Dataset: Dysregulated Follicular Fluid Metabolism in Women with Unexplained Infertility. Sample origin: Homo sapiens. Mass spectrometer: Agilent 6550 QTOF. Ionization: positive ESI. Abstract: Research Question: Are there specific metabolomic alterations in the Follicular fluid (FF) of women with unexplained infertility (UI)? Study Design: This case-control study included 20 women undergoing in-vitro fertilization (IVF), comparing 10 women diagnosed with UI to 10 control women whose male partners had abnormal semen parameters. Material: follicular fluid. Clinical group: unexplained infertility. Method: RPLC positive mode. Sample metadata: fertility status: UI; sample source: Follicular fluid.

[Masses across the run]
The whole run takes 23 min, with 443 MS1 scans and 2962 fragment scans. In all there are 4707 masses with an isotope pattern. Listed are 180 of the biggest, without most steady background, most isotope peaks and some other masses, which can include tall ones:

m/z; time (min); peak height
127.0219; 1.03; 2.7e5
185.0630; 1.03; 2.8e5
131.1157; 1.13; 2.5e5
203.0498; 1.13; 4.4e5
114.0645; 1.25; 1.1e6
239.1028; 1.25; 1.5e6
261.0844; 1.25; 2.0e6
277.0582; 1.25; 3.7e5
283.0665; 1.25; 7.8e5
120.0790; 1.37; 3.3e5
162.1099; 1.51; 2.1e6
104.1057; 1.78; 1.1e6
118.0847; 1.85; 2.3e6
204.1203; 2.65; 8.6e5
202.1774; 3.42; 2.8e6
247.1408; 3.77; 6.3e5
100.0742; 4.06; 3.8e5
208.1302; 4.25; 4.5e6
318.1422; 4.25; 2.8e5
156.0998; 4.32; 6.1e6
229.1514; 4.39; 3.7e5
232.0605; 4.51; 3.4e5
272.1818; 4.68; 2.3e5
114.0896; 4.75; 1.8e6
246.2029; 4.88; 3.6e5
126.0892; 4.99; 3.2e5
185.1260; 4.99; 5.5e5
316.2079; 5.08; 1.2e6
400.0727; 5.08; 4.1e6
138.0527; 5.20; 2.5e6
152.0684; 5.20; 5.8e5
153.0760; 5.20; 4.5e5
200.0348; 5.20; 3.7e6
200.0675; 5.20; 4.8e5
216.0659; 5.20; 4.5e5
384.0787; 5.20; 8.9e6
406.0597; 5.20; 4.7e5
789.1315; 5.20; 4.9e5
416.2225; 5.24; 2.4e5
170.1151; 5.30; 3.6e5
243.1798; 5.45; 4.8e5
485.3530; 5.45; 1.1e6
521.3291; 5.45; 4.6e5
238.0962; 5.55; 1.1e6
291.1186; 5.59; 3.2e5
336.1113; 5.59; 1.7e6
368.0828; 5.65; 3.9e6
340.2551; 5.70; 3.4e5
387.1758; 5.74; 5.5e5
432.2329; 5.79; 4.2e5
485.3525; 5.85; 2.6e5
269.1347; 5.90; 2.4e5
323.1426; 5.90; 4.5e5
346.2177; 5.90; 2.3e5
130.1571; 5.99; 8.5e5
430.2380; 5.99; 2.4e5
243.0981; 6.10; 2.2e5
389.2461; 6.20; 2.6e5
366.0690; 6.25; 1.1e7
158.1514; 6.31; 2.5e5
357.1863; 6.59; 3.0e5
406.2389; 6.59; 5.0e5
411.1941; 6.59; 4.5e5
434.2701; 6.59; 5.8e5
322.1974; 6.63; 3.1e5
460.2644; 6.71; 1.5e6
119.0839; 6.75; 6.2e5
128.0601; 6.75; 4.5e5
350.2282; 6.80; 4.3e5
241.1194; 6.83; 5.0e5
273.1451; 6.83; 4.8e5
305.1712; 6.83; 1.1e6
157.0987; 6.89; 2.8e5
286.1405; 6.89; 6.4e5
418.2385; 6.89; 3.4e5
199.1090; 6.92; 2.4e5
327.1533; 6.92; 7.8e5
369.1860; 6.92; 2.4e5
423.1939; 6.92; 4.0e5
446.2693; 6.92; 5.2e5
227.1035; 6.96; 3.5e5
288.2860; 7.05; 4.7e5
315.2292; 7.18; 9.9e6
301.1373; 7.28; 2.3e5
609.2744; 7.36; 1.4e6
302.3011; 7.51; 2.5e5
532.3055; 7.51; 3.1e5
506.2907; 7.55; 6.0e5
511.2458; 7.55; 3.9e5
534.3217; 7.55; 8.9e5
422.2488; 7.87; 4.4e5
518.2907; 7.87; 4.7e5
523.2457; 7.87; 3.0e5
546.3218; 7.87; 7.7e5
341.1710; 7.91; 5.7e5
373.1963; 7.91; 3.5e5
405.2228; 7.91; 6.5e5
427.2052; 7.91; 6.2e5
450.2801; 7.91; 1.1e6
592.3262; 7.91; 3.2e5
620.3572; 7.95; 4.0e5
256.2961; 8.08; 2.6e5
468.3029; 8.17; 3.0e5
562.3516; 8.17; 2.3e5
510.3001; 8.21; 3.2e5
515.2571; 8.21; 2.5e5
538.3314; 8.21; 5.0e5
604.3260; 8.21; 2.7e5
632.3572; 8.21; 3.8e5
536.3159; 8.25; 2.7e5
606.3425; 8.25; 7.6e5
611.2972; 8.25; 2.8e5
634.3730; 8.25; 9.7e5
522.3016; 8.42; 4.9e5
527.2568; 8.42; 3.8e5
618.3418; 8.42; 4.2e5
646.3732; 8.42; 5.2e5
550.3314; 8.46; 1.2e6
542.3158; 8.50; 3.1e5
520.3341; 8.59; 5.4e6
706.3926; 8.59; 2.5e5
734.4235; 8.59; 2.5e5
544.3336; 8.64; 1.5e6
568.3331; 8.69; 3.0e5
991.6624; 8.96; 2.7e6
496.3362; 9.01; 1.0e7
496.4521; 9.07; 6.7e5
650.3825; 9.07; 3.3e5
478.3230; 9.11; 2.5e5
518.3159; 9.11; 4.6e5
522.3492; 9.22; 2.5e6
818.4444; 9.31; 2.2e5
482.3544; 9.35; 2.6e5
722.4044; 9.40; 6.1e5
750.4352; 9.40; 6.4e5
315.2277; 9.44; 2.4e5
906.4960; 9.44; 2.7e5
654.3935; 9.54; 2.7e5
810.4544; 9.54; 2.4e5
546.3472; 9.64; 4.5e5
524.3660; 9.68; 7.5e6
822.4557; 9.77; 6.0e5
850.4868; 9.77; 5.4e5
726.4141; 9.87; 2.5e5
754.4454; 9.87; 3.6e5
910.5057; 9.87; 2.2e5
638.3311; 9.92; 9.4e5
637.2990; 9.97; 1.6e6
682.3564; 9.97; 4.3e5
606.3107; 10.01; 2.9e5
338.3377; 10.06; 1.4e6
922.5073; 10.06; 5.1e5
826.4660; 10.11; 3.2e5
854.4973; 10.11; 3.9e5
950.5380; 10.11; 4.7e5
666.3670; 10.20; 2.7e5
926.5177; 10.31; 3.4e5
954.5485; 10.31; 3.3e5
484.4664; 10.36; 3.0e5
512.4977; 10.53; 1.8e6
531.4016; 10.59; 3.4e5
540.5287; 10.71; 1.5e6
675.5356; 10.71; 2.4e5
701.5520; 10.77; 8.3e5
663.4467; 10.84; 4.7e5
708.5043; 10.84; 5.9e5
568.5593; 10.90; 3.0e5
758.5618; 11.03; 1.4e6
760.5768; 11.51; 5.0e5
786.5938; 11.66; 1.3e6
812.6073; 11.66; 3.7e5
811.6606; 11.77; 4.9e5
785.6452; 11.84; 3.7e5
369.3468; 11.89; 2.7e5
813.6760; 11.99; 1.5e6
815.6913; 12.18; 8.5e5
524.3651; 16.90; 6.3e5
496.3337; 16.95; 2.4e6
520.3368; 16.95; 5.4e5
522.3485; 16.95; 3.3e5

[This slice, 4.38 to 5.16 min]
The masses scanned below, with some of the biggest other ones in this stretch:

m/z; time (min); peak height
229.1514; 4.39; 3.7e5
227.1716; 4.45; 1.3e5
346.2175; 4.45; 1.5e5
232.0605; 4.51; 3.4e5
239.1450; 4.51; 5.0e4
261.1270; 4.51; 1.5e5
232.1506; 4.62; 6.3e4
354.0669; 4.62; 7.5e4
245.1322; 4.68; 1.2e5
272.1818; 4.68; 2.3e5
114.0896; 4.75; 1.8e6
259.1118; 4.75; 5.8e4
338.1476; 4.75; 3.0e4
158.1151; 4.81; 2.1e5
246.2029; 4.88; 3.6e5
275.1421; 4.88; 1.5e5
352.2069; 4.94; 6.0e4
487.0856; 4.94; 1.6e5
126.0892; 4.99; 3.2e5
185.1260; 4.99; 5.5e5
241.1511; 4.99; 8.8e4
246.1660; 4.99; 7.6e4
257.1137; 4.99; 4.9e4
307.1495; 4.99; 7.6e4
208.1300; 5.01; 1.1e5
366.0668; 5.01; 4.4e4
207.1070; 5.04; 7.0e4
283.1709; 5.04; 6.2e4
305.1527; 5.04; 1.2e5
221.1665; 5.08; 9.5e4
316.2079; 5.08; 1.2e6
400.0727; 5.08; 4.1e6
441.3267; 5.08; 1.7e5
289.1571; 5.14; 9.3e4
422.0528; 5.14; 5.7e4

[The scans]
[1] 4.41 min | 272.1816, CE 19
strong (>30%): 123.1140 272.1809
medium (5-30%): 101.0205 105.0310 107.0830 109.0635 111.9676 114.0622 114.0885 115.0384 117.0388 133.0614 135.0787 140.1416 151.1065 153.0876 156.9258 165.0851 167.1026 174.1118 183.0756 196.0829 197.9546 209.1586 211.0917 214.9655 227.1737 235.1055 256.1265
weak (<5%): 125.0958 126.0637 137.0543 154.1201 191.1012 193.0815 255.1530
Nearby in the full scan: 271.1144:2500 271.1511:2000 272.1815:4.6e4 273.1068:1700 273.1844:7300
Small ions: 151.1065 C5H15N2O3+. Formula: undetermined. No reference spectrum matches.

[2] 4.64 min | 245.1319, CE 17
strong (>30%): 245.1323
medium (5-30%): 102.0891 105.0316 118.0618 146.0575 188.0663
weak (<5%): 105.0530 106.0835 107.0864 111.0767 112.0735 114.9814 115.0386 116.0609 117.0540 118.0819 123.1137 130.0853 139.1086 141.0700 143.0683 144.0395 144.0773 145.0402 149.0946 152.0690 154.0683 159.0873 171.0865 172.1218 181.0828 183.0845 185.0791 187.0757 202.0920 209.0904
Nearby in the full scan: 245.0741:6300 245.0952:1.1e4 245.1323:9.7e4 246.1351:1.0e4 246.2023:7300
Small ions: 130.0853 C6H12NO2+. Formula: undetermined. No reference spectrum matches.

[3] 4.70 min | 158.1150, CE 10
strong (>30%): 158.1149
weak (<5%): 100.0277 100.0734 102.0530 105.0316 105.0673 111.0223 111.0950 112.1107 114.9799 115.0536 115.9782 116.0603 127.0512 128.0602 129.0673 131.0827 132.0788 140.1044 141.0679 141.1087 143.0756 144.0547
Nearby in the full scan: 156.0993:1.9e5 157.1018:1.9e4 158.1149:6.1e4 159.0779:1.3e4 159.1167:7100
Neutral losses: H2O to 140.1044, CH2O2 to 112.1107, C4H8 to 102.0530. Small ions: 112.1107 C7H14N+. Formula: undetermined. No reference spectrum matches.

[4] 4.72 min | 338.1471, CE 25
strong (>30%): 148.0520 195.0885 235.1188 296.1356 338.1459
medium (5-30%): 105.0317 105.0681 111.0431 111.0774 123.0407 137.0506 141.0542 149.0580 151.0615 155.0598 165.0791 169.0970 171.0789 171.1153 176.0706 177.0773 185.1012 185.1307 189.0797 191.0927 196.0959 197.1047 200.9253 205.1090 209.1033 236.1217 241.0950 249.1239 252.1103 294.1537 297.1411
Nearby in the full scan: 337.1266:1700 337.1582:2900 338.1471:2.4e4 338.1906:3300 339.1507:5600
C16H21FN3O4+; most likely C16H20FN3O4 as [M+H]+. No structure assigned. (p = 0.88). Class: Oxazinanes.
Fragment ions:
- 338.1459 C16H21FN3O4+ (precursor)
- 252.1103 C15H14N3O+
- 197.1047 C13H13N2+
- 189.0797 C11H10FN2+
- 185.1307 C14H17+
- 176.0706 C7H11FNO3+
- 171.1153 C13H15+
- 171.0789 C12H11O+
- 169.0970 C5H14FN2O3+
- 151.0615 C8H9NO2+•
- 149.0580 C9H9O2+
- 137.0506 C7H6FN2+
- 111.0431 C6H7O2+
- 105.0681 C8H9+
- 105.0317 C7H5O+

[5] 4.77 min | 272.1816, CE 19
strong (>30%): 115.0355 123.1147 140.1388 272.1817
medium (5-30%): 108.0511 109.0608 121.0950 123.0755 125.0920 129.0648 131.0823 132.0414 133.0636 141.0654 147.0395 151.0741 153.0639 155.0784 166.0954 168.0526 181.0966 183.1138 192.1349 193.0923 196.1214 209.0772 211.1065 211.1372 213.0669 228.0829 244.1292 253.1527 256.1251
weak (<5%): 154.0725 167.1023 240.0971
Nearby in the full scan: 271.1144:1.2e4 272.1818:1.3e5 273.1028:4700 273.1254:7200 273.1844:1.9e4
Formula: undetermined. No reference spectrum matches.

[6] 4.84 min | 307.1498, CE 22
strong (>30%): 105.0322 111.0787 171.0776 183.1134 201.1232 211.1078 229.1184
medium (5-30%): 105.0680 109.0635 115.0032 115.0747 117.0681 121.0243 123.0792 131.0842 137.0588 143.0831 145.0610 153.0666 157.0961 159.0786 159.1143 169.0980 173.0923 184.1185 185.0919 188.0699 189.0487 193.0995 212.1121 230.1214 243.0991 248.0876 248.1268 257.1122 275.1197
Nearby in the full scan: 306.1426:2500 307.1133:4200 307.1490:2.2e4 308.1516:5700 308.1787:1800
Tentative composition C15H24NaO5+. Another ion of the same compound would help confirm this. (p = 0.88).
Fragment ions:
- 229.1184 C13H18NaO2+ loss of C2H6O3
- 201.1232 C12H18NaO+
- 185.0919 C11H14NaO+
- 173.0923 C10H14NaO+
- 171.0776 C10H12NaO+
- 159.0786 C11H11O+
- 145.0610 C8H10NaO+
- 137.0588 C8H9O2+
- 131.0842 C10H11+
- 123.0792 C8H11O+
- 121.0243 C5H6NaO2+
- 117.0681 C9H9+
- 115.0747 C6H11O2+
- 111.0787 C7H11O+
- 109.0635 C7H9O+
- 105.0322 C7H5O+

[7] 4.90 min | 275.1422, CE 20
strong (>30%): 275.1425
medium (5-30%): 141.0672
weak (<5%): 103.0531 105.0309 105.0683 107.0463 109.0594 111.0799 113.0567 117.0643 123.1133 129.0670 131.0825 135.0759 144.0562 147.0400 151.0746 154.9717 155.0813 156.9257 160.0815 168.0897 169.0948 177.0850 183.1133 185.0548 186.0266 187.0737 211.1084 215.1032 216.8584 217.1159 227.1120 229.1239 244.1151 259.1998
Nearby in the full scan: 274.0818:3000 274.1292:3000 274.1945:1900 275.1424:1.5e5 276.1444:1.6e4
Small ions: 117.0643 C4H9N2O2+, 111.0799 C7H11O+, 105.0683 C8H9+, 103.0531 C8H7+. Formula: undetermined. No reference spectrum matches.

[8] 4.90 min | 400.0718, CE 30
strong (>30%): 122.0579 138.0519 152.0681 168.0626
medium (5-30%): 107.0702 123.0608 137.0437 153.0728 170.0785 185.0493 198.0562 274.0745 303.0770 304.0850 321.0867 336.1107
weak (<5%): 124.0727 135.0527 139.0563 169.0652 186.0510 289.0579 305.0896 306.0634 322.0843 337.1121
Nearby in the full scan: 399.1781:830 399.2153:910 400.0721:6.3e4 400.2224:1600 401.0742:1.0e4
Ion formula C16H16F2N3O5S+; adduct and structure open.

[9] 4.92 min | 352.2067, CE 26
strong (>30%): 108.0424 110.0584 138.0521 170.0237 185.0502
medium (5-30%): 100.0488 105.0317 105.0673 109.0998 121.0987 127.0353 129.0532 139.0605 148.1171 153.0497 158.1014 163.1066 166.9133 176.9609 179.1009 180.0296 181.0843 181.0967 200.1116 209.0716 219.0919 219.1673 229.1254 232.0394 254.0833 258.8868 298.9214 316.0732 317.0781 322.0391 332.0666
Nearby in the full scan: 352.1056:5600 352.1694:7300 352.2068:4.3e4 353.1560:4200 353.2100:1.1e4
Small ions: 109.0998 C8H13+, 100.0488 C3H6N3O+. Formula: undetermined. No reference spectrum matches.

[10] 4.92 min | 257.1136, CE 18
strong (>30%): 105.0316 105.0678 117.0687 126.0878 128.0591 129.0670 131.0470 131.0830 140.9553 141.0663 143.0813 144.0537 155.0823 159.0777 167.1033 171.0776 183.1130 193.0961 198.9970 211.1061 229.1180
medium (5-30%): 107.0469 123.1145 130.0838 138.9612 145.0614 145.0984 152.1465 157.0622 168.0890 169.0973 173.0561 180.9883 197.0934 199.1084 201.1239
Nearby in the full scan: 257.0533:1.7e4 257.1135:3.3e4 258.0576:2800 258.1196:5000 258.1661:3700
Neutral losses: CO to 229.1180, C2H4O2 to 197.0934, C2H2O3 to 183.1130. Small ions: 144.0537 C8H6N3+, 117.0687 C9H9+. Formula: undetermined. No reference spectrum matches.

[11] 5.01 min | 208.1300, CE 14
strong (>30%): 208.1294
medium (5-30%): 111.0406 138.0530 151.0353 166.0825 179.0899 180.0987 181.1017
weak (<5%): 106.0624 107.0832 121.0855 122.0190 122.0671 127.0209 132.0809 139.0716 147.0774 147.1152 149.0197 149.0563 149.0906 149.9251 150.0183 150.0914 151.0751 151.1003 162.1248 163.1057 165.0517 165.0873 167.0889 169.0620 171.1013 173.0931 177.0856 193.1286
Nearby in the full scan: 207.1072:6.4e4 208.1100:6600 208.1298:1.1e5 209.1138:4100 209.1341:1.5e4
Neutral losses: C2H4 to 180.0987, H2O + NH3 to 173.0931, C3H6 to 166.0825. Small ions: 147.1152 C11H15+. Formula: undetermined. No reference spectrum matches.

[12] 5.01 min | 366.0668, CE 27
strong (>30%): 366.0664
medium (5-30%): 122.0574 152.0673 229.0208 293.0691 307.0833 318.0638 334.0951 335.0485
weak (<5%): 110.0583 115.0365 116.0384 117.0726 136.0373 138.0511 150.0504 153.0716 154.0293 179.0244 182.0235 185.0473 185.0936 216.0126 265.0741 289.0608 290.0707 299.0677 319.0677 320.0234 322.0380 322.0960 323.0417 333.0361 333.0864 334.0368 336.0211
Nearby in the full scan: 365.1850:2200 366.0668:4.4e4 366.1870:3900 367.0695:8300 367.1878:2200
Ion formula C16H14F2N3O3S+; adduct and structure open.

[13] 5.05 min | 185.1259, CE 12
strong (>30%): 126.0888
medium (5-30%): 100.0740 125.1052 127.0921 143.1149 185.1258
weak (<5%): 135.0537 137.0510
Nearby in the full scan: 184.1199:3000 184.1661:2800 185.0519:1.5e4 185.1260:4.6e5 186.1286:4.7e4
Ion formula C9H17N2O2+; adduct and structure open. This scan alone may not settle the call. Some main peaks are unassigned, so the spectrum may be mixed.

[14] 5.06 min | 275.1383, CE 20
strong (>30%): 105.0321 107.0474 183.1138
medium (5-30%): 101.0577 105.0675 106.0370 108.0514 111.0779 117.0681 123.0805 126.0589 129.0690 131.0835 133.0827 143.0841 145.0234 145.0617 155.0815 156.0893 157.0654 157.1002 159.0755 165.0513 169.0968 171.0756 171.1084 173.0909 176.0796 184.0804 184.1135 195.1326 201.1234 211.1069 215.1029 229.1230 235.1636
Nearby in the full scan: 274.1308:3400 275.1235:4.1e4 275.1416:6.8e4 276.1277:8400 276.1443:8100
Small ions: 157.1002 C12H13+, 143.0841 C11H11+, 131.0835 C10H11+, 129.0690 C10H9+, 117.0681 C9H9+. Formula: undetermined. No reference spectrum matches.

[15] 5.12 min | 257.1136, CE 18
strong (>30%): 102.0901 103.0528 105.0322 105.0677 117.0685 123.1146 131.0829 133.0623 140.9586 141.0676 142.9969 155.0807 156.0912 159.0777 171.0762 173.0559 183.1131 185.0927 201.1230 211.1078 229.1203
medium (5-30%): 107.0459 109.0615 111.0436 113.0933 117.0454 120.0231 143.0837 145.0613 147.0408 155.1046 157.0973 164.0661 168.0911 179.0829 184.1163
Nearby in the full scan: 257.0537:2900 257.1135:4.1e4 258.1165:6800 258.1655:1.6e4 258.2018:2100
Neutral losses: CH2O2 to 211.1078, C2H2O3 to 183.1131. Small ions: 143.0837 C11H11+, 142.9969 C5H3O5+, 117.0685 C9H9+, 111.0436 C6H7O2+, 103.0528 C8H7+. Formula: undetermined. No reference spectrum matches.

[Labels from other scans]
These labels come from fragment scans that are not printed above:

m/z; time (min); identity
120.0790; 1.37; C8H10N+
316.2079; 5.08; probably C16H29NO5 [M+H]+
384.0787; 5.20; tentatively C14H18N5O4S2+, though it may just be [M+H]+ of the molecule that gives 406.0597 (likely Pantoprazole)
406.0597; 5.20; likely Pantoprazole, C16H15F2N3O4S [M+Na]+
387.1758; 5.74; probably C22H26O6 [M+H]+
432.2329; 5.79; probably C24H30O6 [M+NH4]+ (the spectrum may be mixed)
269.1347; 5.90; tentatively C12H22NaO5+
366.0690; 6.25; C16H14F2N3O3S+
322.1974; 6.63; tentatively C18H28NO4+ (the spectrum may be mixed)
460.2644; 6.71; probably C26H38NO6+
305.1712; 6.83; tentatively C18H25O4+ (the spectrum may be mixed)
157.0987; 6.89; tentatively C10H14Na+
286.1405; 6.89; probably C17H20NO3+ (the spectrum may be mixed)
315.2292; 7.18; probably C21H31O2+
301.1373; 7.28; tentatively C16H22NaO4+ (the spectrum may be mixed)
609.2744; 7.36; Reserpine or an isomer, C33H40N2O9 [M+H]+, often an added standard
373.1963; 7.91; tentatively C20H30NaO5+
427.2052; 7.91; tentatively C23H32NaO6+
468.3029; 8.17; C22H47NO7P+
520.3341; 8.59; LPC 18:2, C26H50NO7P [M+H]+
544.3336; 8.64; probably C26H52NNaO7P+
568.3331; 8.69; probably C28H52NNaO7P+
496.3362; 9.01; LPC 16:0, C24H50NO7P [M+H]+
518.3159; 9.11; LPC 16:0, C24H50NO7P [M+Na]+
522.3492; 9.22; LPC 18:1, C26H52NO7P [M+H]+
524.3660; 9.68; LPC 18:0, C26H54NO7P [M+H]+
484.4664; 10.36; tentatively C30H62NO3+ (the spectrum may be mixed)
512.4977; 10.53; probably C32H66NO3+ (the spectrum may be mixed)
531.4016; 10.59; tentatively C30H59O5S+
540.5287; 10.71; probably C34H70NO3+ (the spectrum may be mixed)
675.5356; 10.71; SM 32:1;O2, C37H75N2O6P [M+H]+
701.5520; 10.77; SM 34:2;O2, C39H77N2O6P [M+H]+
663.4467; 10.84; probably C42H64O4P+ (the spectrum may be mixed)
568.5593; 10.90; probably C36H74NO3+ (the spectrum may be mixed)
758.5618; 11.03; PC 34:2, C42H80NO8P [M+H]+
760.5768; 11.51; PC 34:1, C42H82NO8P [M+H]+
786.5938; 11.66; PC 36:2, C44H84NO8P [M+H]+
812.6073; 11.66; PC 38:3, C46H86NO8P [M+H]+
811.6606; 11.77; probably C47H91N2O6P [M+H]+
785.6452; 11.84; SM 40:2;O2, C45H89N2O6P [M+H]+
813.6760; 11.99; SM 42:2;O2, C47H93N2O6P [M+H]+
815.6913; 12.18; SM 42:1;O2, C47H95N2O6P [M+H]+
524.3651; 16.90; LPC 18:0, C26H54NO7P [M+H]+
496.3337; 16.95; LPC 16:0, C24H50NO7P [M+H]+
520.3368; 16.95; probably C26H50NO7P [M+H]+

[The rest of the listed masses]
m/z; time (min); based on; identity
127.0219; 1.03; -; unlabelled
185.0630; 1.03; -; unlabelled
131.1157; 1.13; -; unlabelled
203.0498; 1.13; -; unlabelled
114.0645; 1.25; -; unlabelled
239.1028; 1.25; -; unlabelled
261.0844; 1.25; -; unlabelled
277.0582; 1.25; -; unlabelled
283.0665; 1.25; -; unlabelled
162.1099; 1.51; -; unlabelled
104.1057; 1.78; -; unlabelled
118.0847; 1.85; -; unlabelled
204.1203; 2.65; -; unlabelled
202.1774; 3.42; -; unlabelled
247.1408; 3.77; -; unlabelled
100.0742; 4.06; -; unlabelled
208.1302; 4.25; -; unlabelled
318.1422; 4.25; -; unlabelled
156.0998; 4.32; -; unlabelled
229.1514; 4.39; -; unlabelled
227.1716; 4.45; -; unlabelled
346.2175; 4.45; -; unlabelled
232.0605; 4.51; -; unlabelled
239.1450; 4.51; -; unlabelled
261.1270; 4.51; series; probably a PEG-type polymer or detergent, in a series with steps of C2H4O
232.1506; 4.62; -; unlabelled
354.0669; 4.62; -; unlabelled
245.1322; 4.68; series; probably a PEG-type polymer or detergent, in a series with steps of C2H4O
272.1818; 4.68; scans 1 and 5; unlabelled
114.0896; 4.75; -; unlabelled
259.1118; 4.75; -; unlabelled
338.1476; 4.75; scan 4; probably C16H20FN3O4 [M+H]+
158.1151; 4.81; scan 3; unlabelled
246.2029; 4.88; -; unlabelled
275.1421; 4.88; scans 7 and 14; unlabelled
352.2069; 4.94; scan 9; unlabelled
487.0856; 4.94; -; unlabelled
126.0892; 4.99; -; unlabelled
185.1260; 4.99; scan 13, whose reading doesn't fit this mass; unlabelled
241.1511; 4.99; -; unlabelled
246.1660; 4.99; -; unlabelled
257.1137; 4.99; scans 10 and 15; unlabelled
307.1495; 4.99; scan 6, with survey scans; probably an isotope peak of 305.1527, and not the ion that its scan alone suggests
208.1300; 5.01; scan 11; unlabelled
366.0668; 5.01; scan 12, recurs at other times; probably C16H14F2N3O3S+ (perhaps background, or a peak's tail)
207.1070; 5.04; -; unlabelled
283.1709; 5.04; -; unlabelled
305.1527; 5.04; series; probably a PEG-type polymer or detergent, in a series with steps of C2H4O
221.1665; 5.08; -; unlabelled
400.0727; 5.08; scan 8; probably C16H16F2N3O5S+
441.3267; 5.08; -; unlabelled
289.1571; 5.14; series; probably a PEG-type polymer or detergent, in a series with steps of C2H4O
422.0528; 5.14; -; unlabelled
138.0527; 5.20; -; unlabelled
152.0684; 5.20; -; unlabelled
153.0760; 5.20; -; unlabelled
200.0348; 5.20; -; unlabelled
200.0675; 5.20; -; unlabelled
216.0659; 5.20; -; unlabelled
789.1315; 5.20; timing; probably [2M+Na]+ of the molecule that gives 406.0597 (likely Pantoprazole)
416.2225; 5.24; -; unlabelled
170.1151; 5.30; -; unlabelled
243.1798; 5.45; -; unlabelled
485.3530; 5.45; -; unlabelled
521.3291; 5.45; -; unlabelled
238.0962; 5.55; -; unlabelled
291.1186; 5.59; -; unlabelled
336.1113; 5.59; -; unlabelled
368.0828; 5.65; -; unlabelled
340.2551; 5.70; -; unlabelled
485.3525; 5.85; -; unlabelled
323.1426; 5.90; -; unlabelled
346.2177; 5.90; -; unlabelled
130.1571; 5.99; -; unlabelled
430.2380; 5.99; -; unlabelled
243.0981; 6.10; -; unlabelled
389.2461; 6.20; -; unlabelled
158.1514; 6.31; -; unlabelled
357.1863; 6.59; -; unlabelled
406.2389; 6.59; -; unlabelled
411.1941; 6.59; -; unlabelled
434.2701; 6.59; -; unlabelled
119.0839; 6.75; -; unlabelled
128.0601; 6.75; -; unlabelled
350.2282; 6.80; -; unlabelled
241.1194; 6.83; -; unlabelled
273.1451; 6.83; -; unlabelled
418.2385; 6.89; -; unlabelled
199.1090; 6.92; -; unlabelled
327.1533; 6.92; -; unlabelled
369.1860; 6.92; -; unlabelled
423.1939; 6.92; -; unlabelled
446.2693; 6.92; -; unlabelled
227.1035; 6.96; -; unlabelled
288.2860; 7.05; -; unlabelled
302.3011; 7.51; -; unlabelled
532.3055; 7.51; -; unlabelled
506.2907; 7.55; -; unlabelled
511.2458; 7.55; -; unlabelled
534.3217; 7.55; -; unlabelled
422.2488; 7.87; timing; probably [M+NH4]+ of the molecule that gives 427.2052 (tentatively C23H32O6)
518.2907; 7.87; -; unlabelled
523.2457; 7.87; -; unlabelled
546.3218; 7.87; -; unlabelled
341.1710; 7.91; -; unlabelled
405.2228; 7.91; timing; probably [M+H]+ of the molecule that gives 427.2052 (tentatively C23H32O6)
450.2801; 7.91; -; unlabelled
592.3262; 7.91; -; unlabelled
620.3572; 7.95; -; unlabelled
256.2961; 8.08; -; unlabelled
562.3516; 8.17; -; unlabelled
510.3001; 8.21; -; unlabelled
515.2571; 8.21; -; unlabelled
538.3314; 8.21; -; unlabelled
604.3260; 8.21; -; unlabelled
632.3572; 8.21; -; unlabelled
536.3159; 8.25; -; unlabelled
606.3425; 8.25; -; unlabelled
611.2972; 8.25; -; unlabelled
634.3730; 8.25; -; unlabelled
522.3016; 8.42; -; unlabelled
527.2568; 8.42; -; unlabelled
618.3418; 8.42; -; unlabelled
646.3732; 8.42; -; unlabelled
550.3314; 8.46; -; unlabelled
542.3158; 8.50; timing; probably [M+Na]+ of the molecule that gives 520.3341 (LPC 18:2)
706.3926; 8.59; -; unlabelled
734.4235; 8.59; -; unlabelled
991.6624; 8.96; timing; probably [2M+H]+ of the molecule that gives 496.3362 (LPC 16:0)
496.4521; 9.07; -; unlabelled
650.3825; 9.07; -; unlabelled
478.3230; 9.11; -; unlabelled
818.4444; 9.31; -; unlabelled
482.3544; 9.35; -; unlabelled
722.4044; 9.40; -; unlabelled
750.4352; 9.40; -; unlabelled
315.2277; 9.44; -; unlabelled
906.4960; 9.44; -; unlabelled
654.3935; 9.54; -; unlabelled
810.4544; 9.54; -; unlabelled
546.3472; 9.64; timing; probably [M+Na]+ of the molecule that gives 524.3660 (LPC 18:0)
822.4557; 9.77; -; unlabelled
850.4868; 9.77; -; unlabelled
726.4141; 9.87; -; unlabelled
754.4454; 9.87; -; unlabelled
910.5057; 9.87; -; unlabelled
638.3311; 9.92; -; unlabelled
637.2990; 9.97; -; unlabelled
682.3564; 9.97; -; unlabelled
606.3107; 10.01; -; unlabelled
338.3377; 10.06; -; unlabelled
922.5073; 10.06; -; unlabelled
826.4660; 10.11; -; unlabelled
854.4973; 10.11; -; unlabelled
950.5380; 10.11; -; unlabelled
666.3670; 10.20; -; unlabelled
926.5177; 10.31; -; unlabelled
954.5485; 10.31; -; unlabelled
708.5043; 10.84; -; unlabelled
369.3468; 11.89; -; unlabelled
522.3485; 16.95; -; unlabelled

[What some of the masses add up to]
- At 5.20 min, 2 masses probably come from one molecule, likely Pantoprazole (C16H15F2N3O4S): 406.0597 [M+Na]+ and 789.1315 [2M+Na]+.
- At 7.91 min, 3 masses probably come from one molecule, C23H32O6: 427.2052 [M+Na]+, 405.2228 [M+H]+ and 422.2488 [M+NH4]+.
- At 8.59 min, 2 masses probably come from one molecule, LPC 18:2 (C26H50NO7P): 520.3341 [M+H]+ and 542.3158 [M+Na]+.
- At 9.01 min, 2 masses probably come from one molecule, LPC 16:0 (C24H50NO7P): 496.3362 [M+H]+ and 991.6624 [2M+H]+.
- At 9.68 min, 2 masses probably come from one molecule, LPC 18:0 (C26H54NO7P): 524.3660 [M+H]+ and 546.3472 [M+Na]+.